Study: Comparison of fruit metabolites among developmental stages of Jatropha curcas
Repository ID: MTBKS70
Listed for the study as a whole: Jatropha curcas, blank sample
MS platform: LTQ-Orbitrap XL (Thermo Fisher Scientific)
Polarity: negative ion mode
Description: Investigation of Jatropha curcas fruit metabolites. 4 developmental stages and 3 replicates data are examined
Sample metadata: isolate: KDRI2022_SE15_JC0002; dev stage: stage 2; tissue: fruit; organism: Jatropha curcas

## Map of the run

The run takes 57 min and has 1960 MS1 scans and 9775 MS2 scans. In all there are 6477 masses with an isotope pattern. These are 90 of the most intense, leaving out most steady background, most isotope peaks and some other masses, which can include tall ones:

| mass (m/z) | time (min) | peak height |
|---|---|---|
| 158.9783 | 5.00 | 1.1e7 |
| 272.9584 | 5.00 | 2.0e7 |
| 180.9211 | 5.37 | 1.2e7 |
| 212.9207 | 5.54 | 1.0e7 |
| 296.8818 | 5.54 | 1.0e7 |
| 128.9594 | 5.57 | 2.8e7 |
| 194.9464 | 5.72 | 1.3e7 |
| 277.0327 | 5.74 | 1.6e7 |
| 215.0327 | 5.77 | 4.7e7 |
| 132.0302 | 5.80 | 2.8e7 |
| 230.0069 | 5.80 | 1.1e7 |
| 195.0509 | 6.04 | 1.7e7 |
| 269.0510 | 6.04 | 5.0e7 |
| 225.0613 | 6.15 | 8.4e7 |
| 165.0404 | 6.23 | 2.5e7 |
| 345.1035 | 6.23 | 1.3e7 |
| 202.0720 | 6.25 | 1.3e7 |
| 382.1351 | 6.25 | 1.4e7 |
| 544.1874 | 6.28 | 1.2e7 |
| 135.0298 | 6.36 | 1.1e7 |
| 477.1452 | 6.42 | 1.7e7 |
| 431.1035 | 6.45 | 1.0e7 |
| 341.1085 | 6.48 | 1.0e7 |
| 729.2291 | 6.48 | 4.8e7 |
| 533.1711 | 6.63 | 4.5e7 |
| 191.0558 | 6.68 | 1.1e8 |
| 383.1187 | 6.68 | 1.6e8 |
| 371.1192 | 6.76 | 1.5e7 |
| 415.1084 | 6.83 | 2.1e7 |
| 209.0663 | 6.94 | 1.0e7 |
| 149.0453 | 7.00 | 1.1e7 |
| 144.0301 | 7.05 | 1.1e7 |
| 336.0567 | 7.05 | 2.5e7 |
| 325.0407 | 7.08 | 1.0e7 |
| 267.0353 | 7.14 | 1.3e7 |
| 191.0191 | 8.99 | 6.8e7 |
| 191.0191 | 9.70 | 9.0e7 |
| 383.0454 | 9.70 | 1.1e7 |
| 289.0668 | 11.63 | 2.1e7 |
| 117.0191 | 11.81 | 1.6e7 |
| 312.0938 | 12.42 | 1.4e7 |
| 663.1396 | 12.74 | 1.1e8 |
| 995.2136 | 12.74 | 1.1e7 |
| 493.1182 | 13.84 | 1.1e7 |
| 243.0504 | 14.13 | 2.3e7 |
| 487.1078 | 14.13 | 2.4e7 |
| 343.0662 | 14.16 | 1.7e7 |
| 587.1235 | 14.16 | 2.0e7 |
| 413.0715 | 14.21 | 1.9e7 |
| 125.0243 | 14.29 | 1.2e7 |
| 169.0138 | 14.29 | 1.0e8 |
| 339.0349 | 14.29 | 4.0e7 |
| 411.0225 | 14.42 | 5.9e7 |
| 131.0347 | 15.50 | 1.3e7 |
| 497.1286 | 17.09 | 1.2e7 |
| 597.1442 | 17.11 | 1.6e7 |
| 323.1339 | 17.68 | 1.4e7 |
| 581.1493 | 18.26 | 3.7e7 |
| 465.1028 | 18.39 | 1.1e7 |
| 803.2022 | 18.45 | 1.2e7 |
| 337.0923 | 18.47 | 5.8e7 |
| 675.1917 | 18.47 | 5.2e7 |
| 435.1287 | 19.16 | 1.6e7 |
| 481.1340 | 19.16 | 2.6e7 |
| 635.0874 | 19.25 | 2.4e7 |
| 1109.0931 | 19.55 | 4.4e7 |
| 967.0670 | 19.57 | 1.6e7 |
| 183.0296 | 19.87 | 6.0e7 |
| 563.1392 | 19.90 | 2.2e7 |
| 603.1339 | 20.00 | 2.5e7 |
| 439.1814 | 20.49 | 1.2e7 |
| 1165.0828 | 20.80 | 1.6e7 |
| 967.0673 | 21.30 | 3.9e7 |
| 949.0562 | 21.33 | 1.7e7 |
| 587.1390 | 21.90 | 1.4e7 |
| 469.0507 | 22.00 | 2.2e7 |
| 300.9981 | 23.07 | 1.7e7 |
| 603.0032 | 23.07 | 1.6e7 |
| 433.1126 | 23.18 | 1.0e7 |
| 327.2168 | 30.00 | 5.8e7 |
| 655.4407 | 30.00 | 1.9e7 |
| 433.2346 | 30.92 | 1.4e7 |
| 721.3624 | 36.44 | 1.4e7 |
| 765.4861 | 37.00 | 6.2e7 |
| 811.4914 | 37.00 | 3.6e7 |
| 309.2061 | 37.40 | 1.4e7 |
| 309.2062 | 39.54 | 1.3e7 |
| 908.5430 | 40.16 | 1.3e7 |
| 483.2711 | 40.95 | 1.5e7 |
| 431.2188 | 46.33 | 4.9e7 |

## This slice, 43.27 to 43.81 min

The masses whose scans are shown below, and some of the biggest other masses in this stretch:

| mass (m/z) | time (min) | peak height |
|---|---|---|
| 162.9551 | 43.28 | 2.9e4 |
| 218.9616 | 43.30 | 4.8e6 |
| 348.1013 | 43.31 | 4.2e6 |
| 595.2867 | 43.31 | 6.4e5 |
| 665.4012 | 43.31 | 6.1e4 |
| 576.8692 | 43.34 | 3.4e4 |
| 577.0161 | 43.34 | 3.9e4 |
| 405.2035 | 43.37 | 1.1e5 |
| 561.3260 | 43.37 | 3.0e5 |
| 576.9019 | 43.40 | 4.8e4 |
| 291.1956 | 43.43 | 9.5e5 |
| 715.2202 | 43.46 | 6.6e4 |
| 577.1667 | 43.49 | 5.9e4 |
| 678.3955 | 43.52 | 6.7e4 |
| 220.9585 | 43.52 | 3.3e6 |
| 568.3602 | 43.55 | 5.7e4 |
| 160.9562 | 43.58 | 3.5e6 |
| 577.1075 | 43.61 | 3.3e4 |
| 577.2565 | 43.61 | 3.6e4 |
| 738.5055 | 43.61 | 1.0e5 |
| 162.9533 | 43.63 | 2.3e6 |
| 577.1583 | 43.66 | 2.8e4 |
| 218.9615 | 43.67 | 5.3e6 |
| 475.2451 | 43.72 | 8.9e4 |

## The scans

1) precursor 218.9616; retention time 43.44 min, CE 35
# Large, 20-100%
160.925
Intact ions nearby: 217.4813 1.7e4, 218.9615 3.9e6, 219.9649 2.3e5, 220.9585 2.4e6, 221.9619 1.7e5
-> Tentative composition C8H5Cl2O3-. A better scan would help confirm this. Some main peaks are unassigned, so the spectrum may be mixed.

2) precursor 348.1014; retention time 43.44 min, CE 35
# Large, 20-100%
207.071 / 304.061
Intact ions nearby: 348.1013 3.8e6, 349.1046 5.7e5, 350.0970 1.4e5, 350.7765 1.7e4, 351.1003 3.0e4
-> Tentative composition C16H18N3O4S-. A better scan would help confirm this.

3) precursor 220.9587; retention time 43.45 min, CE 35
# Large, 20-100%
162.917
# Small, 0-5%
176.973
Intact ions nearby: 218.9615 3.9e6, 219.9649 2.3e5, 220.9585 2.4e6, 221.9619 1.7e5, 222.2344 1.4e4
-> Tentative composition C8H5Cl2O3-. What was isolated is the M+2 isotope of that ion.

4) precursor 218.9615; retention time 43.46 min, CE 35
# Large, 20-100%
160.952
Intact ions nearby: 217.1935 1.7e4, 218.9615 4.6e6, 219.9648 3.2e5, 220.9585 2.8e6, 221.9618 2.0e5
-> Tentative composition C8H5Cl2O3-. Some main peaks are unassigned, so the spectrum may be mixed.

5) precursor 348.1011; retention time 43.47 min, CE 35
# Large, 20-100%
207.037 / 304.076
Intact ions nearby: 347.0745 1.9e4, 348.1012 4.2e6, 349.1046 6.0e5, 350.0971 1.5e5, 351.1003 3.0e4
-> [M-H]- of C16H19N3O4S; a weak lead is Ampicillin, CC1(C)SC2C(NC(=O)C(N)c3ccccc3)C(=O)N2C1C(=O)O or something close to it. A better scan would help confirm this.
Assigned peaks: 304.076 C14H14N3O3S-

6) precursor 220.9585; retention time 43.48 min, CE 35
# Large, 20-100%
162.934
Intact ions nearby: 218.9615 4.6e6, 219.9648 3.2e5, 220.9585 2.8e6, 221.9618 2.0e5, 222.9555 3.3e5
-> The ion is C8H5Cl2O3-. What was isolated is the M+2 isotope of that ion.

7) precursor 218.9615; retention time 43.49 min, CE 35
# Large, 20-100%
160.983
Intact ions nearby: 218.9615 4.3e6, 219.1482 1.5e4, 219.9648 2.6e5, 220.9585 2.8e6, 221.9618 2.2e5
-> Tentative composition C8H5Cl2O3-. Some main peaks are unassigned, so the spectrum may be mixed.

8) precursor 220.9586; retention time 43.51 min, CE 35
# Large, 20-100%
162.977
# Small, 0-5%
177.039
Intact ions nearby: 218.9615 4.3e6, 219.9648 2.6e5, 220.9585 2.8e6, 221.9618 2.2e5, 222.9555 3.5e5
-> Tentative composition C8H5Cl2O3-. What was isolated is the M+2 isotope of that ion.

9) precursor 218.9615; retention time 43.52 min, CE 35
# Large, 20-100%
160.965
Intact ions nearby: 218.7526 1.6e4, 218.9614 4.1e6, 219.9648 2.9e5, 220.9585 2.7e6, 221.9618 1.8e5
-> The ion is C8H5Cl2O3-. Some main peaks are unassigned, so the spectrum may be mixed.

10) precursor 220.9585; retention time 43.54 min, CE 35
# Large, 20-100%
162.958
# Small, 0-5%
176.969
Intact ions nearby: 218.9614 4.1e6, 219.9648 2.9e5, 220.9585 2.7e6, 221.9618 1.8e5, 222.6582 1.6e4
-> The ion is C8H5Cl2O3-. What was isolated is the M+2 isotope of that ion.

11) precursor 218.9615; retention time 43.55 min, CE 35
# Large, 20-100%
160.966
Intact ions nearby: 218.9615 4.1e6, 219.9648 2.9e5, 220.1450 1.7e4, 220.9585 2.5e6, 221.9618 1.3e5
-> Tentative composition C8H5Cl2O3-. Some main peaks are unassigned, so the spectrum may be mixed.

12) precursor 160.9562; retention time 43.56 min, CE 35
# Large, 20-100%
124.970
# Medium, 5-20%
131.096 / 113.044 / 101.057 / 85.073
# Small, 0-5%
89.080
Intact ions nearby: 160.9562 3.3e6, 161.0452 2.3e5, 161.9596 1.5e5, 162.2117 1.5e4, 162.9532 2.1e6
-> The ion is C6H3Cl2O-. A better scan would help confirm this. Some main peaks are unassigned, so the spectrum may be mixed.

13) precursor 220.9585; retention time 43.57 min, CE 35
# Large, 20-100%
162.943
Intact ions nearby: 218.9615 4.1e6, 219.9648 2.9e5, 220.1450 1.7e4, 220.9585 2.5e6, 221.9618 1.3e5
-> The ion is C8H5Cl2O3-. What was isolated is the M+2 isotope of that ion.

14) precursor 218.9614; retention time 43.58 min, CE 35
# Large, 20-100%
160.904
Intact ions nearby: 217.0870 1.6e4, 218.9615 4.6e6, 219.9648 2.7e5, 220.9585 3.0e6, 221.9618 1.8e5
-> Tentative composition C8H5Cl2O3-. A better scan would help confirm this. Some main peaks are unassigned, so the spectrum may be mixed.

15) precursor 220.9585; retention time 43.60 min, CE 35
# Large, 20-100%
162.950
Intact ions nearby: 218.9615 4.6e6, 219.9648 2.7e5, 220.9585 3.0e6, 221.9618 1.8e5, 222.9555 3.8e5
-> The ion is C8H5Cl2O3-. What was isolated is the M+2 isotope of that ion.

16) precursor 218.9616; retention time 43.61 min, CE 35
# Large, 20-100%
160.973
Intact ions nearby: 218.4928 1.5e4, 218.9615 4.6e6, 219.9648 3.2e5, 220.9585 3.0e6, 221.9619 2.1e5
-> Tentative composition C8H5Cl2O3-. Some main peaks are unassigned, so the spectrum may be mixed.

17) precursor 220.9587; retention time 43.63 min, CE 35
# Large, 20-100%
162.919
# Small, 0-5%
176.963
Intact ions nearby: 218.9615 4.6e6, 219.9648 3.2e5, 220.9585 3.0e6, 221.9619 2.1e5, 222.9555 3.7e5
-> Tentative composition C8H5Cl2O3-. What was isolated is the M+2 isotope of that ion.

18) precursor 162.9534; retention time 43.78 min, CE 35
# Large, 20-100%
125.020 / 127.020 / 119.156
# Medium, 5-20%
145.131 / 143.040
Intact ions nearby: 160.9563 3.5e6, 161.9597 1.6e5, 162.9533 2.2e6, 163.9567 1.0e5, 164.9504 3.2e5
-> Tentative composition C6H3Cl2O-. What was isolated is the M+2 isotope of that ion.

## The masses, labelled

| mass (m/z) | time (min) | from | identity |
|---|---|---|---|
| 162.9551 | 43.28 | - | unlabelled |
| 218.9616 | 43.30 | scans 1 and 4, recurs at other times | tentatively C8H5Cl2O3- (the spectrum may be mixed) (perhaps background, or a peak's tail) |
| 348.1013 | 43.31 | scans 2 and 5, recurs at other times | tentatively Ampicillin or an isomer, C16H19N3O4S [M-H]- (perhaps background, or a peak's tail) |
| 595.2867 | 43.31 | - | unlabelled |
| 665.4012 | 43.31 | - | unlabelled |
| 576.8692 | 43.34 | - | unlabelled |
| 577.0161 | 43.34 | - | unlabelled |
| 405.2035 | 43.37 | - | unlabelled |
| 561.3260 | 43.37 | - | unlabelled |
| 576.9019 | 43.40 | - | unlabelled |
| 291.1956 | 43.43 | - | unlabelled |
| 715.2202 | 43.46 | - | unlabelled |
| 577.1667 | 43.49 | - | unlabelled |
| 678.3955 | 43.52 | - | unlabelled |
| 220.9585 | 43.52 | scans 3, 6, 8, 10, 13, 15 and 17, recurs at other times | perhaps an isotope peak of C8H5Cl2O3- (perhaps background, or a peak's tail) |
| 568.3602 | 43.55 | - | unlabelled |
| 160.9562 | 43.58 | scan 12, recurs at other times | probably C6H3Cl2O- (the spectrum may be mixed) (perhaps background, or a peak's tail) |
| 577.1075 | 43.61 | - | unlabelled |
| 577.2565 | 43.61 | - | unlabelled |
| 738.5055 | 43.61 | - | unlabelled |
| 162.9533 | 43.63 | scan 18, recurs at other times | perhaps an isotope peak of C6H3Cl2O- (perhaps background, or a peak's tail) |
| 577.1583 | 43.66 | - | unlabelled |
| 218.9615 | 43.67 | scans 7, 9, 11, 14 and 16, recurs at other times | tentatively C8H5Cl2O3- (the spectrum may be mixed) (perhaps background, or a peak's tail) |
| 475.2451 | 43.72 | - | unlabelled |